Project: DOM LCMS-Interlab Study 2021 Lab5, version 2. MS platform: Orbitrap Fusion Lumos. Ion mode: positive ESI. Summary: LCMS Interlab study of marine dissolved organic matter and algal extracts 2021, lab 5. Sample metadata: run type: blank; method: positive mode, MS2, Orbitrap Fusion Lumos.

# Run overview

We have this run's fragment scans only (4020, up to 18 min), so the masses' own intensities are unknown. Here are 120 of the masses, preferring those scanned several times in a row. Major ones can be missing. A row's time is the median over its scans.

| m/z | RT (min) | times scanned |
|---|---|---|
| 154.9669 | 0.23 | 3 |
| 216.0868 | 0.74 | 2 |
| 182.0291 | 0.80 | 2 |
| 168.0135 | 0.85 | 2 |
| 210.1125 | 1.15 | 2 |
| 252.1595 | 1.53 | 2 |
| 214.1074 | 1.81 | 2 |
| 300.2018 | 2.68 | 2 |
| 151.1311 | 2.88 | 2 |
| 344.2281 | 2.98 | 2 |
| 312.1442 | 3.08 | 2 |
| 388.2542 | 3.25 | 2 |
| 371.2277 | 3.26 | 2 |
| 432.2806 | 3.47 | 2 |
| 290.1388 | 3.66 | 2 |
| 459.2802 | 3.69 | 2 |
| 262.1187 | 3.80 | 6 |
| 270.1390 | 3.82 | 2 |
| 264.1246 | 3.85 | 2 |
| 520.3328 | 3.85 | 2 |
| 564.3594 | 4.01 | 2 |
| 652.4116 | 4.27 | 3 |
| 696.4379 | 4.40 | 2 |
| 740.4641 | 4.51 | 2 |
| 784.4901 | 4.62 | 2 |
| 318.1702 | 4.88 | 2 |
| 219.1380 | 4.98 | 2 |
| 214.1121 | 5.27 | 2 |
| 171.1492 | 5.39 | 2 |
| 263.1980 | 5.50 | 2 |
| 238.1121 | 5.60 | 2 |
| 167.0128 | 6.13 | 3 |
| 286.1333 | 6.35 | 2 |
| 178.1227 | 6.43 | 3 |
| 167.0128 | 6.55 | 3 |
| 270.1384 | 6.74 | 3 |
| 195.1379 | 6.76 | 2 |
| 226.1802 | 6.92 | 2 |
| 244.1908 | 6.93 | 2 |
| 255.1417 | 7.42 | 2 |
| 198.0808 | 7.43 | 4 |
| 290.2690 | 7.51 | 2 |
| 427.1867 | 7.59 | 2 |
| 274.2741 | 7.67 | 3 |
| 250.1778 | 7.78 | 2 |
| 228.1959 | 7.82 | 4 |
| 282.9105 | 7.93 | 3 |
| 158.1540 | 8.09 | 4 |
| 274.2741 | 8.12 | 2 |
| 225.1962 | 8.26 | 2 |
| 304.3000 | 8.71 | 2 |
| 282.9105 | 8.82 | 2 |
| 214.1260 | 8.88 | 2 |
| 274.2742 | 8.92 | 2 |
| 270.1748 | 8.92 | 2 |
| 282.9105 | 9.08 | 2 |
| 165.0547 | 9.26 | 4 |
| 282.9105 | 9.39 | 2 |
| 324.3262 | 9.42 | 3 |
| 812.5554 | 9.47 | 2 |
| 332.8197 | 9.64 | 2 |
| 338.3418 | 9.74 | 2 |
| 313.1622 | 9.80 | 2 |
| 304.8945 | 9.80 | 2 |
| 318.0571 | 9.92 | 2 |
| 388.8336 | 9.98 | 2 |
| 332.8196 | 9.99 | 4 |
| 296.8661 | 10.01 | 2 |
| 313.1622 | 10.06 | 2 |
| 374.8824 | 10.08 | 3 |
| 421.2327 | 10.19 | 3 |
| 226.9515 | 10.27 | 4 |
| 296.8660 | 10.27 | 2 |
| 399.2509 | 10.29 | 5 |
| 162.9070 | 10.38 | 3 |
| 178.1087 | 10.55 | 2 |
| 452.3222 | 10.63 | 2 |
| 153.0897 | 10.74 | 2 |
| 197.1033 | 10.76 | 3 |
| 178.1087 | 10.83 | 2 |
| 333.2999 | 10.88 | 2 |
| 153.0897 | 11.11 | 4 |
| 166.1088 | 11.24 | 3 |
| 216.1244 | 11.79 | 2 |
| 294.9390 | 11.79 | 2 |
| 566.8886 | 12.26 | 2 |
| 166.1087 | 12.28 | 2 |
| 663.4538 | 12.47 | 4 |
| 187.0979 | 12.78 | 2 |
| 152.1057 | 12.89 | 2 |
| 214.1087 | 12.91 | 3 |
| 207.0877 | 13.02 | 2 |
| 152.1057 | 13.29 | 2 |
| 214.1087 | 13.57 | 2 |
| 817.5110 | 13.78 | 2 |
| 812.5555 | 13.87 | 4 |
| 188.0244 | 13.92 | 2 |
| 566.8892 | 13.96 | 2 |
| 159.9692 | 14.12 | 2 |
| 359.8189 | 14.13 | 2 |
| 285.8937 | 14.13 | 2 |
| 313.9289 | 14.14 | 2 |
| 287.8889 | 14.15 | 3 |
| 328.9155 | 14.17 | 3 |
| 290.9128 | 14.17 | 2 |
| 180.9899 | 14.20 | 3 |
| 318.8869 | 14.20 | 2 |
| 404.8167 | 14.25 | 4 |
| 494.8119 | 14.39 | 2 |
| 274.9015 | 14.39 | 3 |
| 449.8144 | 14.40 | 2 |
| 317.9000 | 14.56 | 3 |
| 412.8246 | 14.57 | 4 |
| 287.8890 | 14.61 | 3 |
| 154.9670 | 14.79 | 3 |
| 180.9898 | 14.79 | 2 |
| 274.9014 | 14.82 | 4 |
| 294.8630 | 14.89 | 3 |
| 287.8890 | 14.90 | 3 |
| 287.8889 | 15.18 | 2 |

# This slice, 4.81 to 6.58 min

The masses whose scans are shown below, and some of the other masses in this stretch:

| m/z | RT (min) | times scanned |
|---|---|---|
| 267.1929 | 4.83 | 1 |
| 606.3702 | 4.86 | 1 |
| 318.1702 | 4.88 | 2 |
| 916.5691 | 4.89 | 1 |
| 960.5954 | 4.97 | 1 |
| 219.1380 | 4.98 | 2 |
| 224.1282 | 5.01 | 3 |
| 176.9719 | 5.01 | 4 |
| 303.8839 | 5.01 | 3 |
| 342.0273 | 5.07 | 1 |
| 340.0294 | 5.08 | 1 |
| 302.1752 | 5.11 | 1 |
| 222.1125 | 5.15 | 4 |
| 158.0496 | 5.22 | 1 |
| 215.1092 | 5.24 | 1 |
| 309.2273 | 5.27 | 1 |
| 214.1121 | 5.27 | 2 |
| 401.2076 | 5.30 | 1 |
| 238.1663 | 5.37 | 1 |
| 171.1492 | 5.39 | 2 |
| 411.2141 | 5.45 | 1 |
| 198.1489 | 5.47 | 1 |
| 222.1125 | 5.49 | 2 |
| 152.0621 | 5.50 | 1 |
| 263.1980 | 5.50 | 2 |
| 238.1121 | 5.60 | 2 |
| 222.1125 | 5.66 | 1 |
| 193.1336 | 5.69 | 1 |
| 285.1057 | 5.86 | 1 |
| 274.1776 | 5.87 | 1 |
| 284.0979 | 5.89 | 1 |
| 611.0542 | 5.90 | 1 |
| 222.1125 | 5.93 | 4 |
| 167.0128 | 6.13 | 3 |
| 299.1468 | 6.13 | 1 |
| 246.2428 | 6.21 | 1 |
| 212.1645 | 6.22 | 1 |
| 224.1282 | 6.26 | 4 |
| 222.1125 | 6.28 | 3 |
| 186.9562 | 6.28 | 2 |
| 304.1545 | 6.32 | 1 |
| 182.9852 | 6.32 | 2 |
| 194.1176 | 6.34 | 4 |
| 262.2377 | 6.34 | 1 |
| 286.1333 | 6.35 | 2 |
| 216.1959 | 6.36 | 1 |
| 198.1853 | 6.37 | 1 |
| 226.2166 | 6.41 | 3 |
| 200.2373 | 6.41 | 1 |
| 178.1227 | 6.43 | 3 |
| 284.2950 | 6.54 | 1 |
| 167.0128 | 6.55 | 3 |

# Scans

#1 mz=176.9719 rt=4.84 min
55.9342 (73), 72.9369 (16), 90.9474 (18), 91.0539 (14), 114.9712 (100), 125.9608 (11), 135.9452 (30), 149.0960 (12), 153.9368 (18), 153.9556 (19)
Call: Likely inorganic or metal-containing ion.

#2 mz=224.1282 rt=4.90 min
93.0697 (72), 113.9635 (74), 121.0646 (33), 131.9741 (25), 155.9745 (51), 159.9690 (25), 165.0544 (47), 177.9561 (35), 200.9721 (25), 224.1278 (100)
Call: Ion formula probably C12H18NO3+. Some main peaks are unassigned, so the spectrum may be mixed.

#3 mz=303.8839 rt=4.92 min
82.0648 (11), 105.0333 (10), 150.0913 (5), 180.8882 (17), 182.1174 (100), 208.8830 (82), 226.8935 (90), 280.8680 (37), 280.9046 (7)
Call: Likely inorganic or metal-containing ion. A better scan would help confirm this.

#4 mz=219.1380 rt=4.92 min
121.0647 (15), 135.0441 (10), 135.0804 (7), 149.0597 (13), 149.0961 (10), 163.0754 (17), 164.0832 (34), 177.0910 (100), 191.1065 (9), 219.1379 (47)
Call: The ion is C14H19O2+.
Annotated peaks: 219.1379 C14H19O2+ (precursor) | 191.1065 C12H15O2+ loss of C2H4 | 177.0910 C11H13O2+ loss of C3H6 | 164.0832 C10H12O2+• | 163.0754 C10H11O2+ loss of C4H8 | 149.0961 C10H13O+ loss of C4H6O | 149.0597 C9H9O2+ loss of C5H10 | 135.0804 C9H11O+ loss of C5H8O | 135.0441 C8H7O2+ loss of C6H12 | 121.0647 C8H9O+ loss of C6H10O
Ranked candidates for C14H18O2 [M+H]+: 2,2,7,7-tetramethyl-3,6-dihydrofuro[3,2-g][1]benzofuran, CC1(C)Cc2ccc3c(c2O1)OC(C)(C)C3 (0.12) | 3,8-dimethyl-2,3,4,7,8,9-hexahydropyrano[2,3-g]chromene, CC1COc2cc3c(cc2C1)OCC(C)C3 (0.05) | 2,2-dimethyl-7-(2-methylprop-2-enoxy)-3H-1-benzofuran, C=C(C)COc1cccc2c1OC(C)(C)C2 (0.04) | none of these (0.79)

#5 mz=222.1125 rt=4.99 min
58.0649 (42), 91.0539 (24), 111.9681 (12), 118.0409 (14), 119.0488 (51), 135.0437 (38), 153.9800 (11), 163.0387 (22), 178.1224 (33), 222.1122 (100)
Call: The ion is C12H16NO3+.
Annotated peaks: 222.1122 C12H16NO3+ (precursor) | 178.1224 C11H16NO+ loss of CO2 | 163.0387 C9H7O3+ loss of C3H9N | 135.0437 C8H7O2+ loss of C4H9NO | 119.0488 C8H7O+ | 118.0409 C8H6O+• | 91.0539 C7H7+ | 58.0649 C3H8N+

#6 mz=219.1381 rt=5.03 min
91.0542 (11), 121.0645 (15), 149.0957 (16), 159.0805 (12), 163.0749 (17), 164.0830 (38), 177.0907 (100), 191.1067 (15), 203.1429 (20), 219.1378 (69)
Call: The ion is C14H19O2+.
Annotated peaks: 219.1378 C14H19O2+ (precursor) | 191.1067 C12H15O2+ loss of C2H4 | 177.0907 C11H13O2+ loss of C3H6 | 164.0830 C10H12O2+• | 163.0749 C10H11O2+ loss of C4H8 | 159.0805 C11H11O+ loss of C3H8O | 149.0957 C10H13O+ loss of C4H6O | 121.0645 C8H9O+ loss of C6H10O | 91.0542 C7H7+
Ranked candidates for C14H18O2 [M+H]+: 2,2,7,7-tetramethyl-3,6-dihydrofuro[3,2-g][1]benzofuran, CC1(C)Cc2ccc3c(c2O1)OC(C)(C)C3 (0.12) | 3,8-dimethyl-2,3,4,7,8,9-hexahydropyrano[2,3-g]chromene, CC1COc2cc3c(cc2C1)OCC(C)C3 (0.05) | 2,2-dimethyl-7-(2-methylprop-2-enoxy)-3H-1-benzofuran, C=C(C)COc1cccc2c1OC(C)(C)C2 (0.04) | none of these (0.79)

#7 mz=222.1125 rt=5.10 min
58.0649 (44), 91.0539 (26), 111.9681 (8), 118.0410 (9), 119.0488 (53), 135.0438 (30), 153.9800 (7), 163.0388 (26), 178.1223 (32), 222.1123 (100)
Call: The ion is C12H16NO3+.
Annotated peaks: 222.1123 C12H16NO3+ (precursor) | 178.1223 C11H16NO+ loss of CO2 | 163.0388 C9H7O3+ loss of C3H9N | 135.0438 C8H7O2+ loss of C4H9NO | 119.0488 C8H7O+ | 118.0410 C8H6O+• | 91.0539 C7H7+ | 58.0649 C3H8N+

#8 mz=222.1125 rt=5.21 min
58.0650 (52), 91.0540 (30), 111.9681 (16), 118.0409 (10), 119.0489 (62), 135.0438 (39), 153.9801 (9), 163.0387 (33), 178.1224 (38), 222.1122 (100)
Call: The ion is C12H16NO3+.
Annotated peaks: 222.1122 C12H16NO3+ (precursor) | 178.1224 C11H16NO+ loss of CO2 | 163.0387 C9H7O3+ loss of C3H9N | 135.0438 C8H7O2+ loss of C4H9NO | 119.0489 C8H7O+ | 118.0409 C8H6O+• | 91.0540 C7H7+ | 58.0650 C3H8N+

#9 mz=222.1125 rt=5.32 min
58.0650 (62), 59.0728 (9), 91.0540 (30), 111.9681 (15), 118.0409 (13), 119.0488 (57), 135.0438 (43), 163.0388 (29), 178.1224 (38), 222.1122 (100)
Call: The ion is C12H16NO3+.
Annotated peaks: 222.1122 C12H16NO3+ (precursor) | 178.1224 C11H16NO+ loss of CO2 | 163.0388 C9H7O3+ loss of C3H9N | 135.0438 C8H7O2+ loss of C4H9NO | 119.0488 C8H7O+ | 118.0409 C8H6O+• | 91.0540 C7H7+ | 58.0650 C3H8N+

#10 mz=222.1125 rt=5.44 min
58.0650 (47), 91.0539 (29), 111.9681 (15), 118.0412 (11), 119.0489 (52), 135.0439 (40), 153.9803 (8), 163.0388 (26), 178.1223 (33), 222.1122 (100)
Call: The ion is C12H16NO3+.
Annotated peaks: 222.1122 C12H16NO3+ (precursor) | 178.1223 C11H16NO+ loss of CO2 | 163.0388 C9H7O3+ loss of C3H9N | 135.0439 C8H7O2+ loss of C4H9NO | 119.0489 C8H7O+ | 118.0412 C8H6O+• | 91.0539 C7H7+ | 58.0650 C3H8N+

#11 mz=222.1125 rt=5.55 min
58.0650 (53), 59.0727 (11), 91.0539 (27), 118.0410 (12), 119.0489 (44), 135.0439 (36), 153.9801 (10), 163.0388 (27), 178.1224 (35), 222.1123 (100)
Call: The ion is C12H16NO3+.
Annotated peaks: 222.1123 C12H16NO3+ (precursor) | 178.1224 C11H16NO+ loss of CO2 | 163.0388 C9H7O3+ loss of C3H9N | 135.0439 C8H7O2+ loss of C4H9NO | 119.0489 C8H7O+ | 118.0410 C8H6O+• | 91.0539 C7H7+ | 58.0650 C3H8N+

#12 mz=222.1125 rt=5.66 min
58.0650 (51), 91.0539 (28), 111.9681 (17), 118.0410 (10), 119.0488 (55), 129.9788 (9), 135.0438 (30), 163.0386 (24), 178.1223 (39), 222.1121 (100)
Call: The ion is C12H16NO3+.
Annotated peaks: 222.1121 C12H16NO3+ (precursor) | 178.1223 C11H16NO+ loss of CO2 | 163.0386 C9H7O3+ loss of C3H9N | 135.0438 C8H7O2+ loss of C4H9NO | 119.0488 C8H7O+ | 118.0410 C8H6O+• | 91.0539 C7H7+ | 58.0650 C3H8N+

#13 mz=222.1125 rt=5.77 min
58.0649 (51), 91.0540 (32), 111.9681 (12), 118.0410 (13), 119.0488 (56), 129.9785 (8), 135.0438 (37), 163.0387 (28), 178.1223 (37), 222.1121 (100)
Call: The ion is C12H16NO3+.
Annotated peaks: 222.1121 C12H16NO3+ (precursor) | 178.1223 C11H16NO+ loss of CO2 | 163.0387 C9H7O3+ loss of C3H9N | 135.0438 C8H7O2+ loss of C4H9NO | 119.0488 C8H7O+ | 118.0410 C8H6O+• | 91.0540 C7H7+ | 58.0649 C3H8N+

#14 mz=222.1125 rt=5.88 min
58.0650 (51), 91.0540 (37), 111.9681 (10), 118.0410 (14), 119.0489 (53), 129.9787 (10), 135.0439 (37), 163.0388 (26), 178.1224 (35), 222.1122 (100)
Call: The ion is C12H16NO3+.
Annotated peaks: 222.1122 C12H16NO3+ (precursor) | 178.1224 C11H16NO+ loss of CO2 | 163.0388 C9H7O3+ loss of C3H9N | 135.0439 C8H7O2+ loss of C4H9NO | 119.0489 C8H7O+ | 118.0410 C8H6O+• | 91.0540 C7H7+ | 58.0650 C3H8N+

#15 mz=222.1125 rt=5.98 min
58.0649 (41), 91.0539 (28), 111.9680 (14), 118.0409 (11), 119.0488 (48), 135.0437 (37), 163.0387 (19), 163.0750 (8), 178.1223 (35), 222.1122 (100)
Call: The ion is C12H16NO3+.
Annotated peaks: 222.1122 C12H16NO3+ (precursor) | 178.1223 C11H16NO+ loss of CO2 | 163.0750 C10H11O2+ loss of C2H5NO | 163.0387 C9H7O3+ loss of C3H9N | 135.0437 C8H7O2+ loss of C4H9NO | 119.0488 C8H7O+ | 118.0409 C8H6O+• | 91.0539 C7H7+ | 58.0649 C3H8N+

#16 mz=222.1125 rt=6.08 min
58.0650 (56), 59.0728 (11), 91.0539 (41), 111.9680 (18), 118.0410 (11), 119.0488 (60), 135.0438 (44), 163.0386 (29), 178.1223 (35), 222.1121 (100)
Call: The ion is C12H16NO3+.
Annotated peaks: 222.1121 C12H16NO3+ (precursor) | 178.1223 C11H16NO+ loss of CO2 | 163.0386 C9H7O3+ loss of C3H9N | 135.0438 C8H7O2+ loss of C4H9NO | 119.0488 C8H7O+ | 118.0410 C8H6O+• | 91.0539 C7H7+ | 58.0650 C3H8N+

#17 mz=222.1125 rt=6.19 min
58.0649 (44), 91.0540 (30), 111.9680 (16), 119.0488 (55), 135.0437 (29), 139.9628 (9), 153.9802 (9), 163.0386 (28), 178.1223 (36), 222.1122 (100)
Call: The ion is C12H16NO3+.
Annotated peaks: 222.1122 C12H16NO3+ (precursor) | 178.1223 C11H16NO+ loss of CO2 | 163.0386 C9H7O3+ loss of C3H9N | 135.0437 C8H7O2+ loss of C4H9NO | 119.0488 C8H7O+ | 91.0540 C7H7+ | 58.0649 C3H8N+

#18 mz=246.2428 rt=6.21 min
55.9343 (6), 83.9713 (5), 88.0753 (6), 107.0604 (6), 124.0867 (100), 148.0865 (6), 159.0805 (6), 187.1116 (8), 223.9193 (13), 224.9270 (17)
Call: Ion formula probably C14H32NO2+. Some main peaks are unassigned, so the spectrum may be mixed.

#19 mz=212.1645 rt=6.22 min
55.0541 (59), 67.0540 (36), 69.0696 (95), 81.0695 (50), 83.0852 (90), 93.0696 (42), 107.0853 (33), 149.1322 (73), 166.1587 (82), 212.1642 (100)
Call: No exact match. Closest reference: Dodecanedioic acid, O=C(O)CCCCCCCCCCC(=O)O ([M+H-H2O]+ 213.1485), shifted by -0.9840 (+HN -O). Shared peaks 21, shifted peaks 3. That gives C12H22NO2+. Treat the relationship as a lead only.
Annotated peaks: 212.1642 C12H22NO2+ (precursor) | 166.1587 C11H20N+ loss of CH2O2 | 149.1322 C11H17+ loss of CH5NO2 | 107.0853 C8H11+ | 93.0696 C7H9+ | 83.0852 C6H11+ | 81.0695 C6H9+ | 69.0696 C5H9+ | 67.0540 C5H7+ | 55.0541 C4H7+

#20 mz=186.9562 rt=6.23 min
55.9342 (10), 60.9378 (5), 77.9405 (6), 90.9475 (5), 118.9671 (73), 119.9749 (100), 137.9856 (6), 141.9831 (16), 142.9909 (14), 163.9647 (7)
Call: Likely inorganic or metal-containing ion.

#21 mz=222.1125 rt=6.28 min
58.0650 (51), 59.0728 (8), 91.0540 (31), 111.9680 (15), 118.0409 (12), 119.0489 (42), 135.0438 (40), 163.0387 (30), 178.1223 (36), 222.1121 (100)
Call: The ion is C12H16NO3+.
Annotated peaks: 222.1121 C12H16NO3+ (precursor) | 178.1223 C11H16NO+ loss of CO2 | 163.0387 C9H7O3+ loss of C3H9N | 135.0438 C8H7O2+ loss of C4H9NO | 119.0489 C8H7O+ | 118.0409 C8H6O+• | 91.0540 C7H7+ | 58.0650 C3H8N+

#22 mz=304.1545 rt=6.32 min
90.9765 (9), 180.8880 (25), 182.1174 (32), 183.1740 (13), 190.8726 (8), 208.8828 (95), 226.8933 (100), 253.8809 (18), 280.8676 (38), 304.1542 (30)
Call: Ion formula probably C17H22NO4+. Another ion of the same compound would help confirm this. Some main peaks are unassigned, so the spectrum may be mixed.

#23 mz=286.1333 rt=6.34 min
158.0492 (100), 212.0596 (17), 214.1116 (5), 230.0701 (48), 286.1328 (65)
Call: C11H20N5O2S+; most likely C11H19N5O2S as [M+H]+. No structure assigned. Class: Triazines.
Annotated peaks: 286.1328 C11H20N5O2S+ (precursor) | 230.0701 C7H12N5O2S+ loss of C4H8 | 214.1116 C8H16N5S+ loss of C3H4O2 | 212.0596 C7H10N5OS+ loss of C4H10O
Ranked candidates for C11H19N5O2S [M+H]+: CSc1nc(NCCC(=O)O)nc(NC(C)(C)C)n1 (in silico) (0.06) | CNc1nc(NC(C)(C)C)nc(SCCC(=O)O)n1 (0.06) | none of these (0.88)

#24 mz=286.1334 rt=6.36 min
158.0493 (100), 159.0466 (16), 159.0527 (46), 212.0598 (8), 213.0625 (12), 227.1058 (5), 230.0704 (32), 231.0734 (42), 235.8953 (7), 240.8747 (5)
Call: Ion formula probably C11H20N5O2S+.
Annotated peaks: 230.0704 C7H12N5O2S+ loss of C4H8 | 212.0598 C7H10N5OS+ loss of C4H10O | 159.0466 C7H11O2S+

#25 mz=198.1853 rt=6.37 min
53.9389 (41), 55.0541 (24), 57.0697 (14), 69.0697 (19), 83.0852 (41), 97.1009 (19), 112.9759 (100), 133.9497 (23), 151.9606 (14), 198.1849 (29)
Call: C12H24NO+; most likely C12H23NO as [M+H]+. No structure assigned.

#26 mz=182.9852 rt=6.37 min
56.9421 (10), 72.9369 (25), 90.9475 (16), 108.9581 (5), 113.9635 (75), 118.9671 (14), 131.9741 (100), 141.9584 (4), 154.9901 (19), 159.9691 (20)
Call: Likely inorganic or metal-containing ion.

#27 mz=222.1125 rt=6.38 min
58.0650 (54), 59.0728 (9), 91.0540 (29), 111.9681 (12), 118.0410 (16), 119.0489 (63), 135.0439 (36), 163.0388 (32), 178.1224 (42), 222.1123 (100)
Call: The ion is C12H16NO3+.
Annotated peaks: 222.1123 C12H16NO3+ (precursor) | 178.1224 C11H16NO+ loss of CO2 | 163.0388 C9H7O3+ loss of C3H9N | 135.0439 C8H7O2+ loss of C4H9NO | 119.0489 C8H7O+ | 118.0410 C8H6O+• | 91.0540 C7H7+ | 58.0650 C3H8N+

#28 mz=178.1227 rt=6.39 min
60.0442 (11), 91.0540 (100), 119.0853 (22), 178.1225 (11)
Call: C11H16NO+; most likely C11H15NO as [M+H]+. No structure assigned. Class: Benzene and substituted derivatives.
Annotated peaks: 178.1225 C11H16NO+ (precursor) | 119.0853 C9H11+ loss of C2H5NO | 91.0540 C7H7+ loss of C4H9NO | 60.0442 C2H6NO+
Ranked candidates for C11H15NO [M+H]+: CC(=O)NC(C)Cc1ccccc1 (0.15) | methyl (2R)-2-methyl-3-phenylpropanimidate, COC(=N)C(C)Cc1ccccc1 (0.03) | none of these (0.82)

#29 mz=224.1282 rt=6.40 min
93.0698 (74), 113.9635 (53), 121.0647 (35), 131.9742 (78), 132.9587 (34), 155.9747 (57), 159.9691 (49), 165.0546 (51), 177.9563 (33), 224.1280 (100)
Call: Ion formula probably C12H18NO3+. Some main peaks are unassigned, so the spectrum may be mixed.

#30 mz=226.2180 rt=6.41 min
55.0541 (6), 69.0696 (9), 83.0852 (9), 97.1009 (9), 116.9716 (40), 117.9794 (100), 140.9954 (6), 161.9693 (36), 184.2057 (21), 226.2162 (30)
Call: Small ions: 97.1009 C7H13+, 83.0852 C6H11+, 69.0696 C5H9+, 55.0541 C4H7+. No formula scored well. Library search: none.

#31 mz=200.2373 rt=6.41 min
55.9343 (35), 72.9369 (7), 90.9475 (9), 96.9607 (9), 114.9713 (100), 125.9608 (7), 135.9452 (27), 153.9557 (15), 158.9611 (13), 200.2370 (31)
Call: Ion formula probably C13H30N+. This spectrum alone may not be enough to confirm it. Some main peaks are unassigned, so the spectrum may be mixed.

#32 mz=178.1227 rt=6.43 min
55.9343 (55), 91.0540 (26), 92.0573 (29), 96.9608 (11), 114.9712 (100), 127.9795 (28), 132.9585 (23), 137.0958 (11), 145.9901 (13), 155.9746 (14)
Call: The ion is C11H16NO+. A better scan would help confirm this. Some main peaks are unassigned, so the spectrum may be mixed.

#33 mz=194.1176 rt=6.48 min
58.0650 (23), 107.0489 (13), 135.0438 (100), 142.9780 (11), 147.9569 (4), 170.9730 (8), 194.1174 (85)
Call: C11H16NO2+; most likely C11H16NO2 as [M]+. No structure assigned.
Annotated peaks: 194.1174 C11H16NO2+ (precursor) | 135.0438 C8H7O2+ loss of C3H9N | 107.0489 C7H7O+ loss of C4H9NO | 58.0650 C3H8N+
Ranked candidates for C11H16NO2 [M]+: (4-carboxyphenyl)methyl-trimethylazanium, C[N+](C)(C)Cc1ccc(C(=O)O)cc1 (0.57) | (3-carboxyphenyl)methyl-trimethylazanium, C[N+](C)(C)Cc1cccc(C(=O)O)c1 (0.06) | none of these (0.37)

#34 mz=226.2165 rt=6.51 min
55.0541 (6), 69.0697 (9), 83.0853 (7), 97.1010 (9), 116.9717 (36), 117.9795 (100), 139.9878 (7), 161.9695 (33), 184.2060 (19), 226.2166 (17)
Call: Ion formula probably C14H28NO+. This spectrum alone may not be enough to confirm it. Some main peaks are unassigned, so the spectrum may be mixed.

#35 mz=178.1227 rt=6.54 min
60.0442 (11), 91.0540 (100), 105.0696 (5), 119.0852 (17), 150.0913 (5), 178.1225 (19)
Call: C11H16NO+; most likely C11H15NO as [M+H]+. No structure assigned. Class: Benzene and substituted derivatives.
Annotated peaks: 178.1225 C11H16NO+ (precursor) | 150.0913 C9H12NO+ loss of C2H4 | 119.0852 C9H11+ loss of C2H5NO | 105.0696 C8H9+ loss of C3H7NO | 91.0540 C7H7+ loss of C4H9NO | 60.0442 C2H6NO+
Ranked candidates for C11H15NO [M+H]+: CC(=O)NC(C)Cc1ccccc1 (0.25) | none of these (0.75)

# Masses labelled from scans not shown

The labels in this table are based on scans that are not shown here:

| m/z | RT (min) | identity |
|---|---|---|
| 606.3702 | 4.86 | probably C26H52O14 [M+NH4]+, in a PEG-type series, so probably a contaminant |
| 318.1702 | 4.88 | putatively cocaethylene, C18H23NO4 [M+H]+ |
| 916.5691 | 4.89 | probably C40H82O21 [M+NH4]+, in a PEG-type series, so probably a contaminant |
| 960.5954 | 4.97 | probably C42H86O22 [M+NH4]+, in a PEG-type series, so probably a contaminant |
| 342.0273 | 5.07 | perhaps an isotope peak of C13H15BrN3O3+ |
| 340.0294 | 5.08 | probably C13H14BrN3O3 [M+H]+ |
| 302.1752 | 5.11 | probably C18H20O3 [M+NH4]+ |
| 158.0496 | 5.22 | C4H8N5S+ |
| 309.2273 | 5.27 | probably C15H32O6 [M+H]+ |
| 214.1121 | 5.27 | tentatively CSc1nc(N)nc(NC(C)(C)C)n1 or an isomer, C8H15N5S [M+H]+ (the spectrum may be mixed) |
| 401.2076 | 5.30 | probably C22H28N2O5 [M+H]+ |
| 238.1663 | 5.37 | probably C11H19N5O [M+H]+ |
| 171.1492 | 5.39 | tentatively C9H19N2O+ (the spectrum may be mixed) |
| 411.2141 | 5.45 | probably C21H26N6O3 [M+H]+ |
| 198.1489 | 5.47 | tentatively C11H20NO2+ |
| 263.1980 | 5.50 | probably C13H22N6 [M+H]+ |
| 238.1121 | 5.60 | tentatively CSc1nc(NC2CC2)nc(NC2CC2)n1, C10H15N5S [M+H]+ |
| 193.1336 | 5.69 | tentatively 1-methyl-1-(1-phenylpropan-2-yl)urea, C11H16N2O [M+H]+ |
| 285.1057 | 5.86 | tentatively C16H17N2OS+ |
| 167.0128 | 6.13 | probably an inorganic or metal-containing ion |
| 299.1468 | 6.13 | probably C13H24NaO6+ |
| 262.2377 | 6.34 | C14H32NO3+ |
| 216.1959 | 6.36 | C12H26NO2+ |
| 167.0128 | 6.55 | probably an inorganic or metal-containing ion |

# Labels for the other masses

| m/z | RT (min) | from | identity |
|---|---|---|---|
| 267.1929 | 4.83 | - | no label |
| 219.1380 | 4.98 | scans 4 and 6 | C14H19O2+ |
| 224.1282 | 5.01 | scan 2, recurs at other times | tentatively C12H18NO3+ (the spectrum may be mixed) (perhaps background, or a peak's tail) |
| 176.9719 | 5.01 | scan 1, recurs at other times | probably an inorganic or metal-containing ion (perhaps background, or a peak's tail) |
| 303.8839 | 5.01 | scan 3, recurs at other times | probably an inorganic or metal-containing ion (perhaps background, or a peak's tail) |
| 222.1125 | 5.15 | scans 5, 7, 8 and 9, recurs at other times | C12H16NO3+ (perhaps background, or a peak's tail) |
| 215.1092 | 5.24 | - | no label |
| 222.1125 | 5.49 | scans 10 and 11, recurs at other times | C12H16NO3+ (perhaps background, or a peak's tail) |
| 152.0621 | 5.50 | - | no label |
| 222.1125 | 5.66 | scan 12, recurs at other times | C12H16NO3+ (perhaps background, or a peak's tail) |
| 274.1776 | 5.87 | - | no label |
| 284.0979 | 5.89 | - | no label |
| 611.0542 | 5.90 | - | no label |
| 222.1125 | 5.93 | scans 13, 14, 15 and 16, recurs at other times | C12H16NO3+ (perhaps background, or a peak's tail) |
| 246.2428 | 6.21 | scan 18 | tentatively C14H32NO2+ (the spectrum may be mixed) |
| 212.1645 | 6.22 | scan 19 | C12H22NO2+ |
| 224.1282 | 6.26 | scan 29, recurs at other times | tentatively C12H18NO3+ (the spectrum may be mixed) (perhaps background, or a peak's tail) |
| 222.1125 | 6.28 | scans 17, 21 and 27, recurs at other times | C12H16NO3+ (perhaps background, or a peak's tail) |
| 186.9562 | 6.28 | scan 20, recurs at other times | probably an inorganic or metal-containing ion (perhaps background, or a peak's tail) |
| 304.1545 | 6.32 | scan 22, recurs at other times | tentatively C17H22NO4+ (the spectrum may be mixed) (perhaps background, or a peak's tail) |
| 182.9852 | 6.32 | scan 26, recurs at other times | probably an inorganic or metal-containing ion (perhaps background, or a peak's tail) |
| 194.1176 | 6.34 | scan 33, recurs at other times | probably C11H16NO2 [M]+ (perhaps background, or a peak's tail) |
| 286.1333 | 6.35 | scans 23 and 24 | probably C11H19N5O2S [M+H]+ |
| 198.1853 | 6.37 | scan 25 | probably C12H23NO [M+H]+ |
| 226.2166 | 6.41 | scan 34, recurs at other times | tentatively C14H28NO+ (the spectrum may be mixed) (perhaps background, or a peak's tail) |
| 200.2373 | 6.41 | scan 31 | tentatively C13H30N+ (the spectrum may be mixed) |
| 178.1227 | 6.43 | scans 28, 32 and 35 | probably C11H15NO [M+H]+ |
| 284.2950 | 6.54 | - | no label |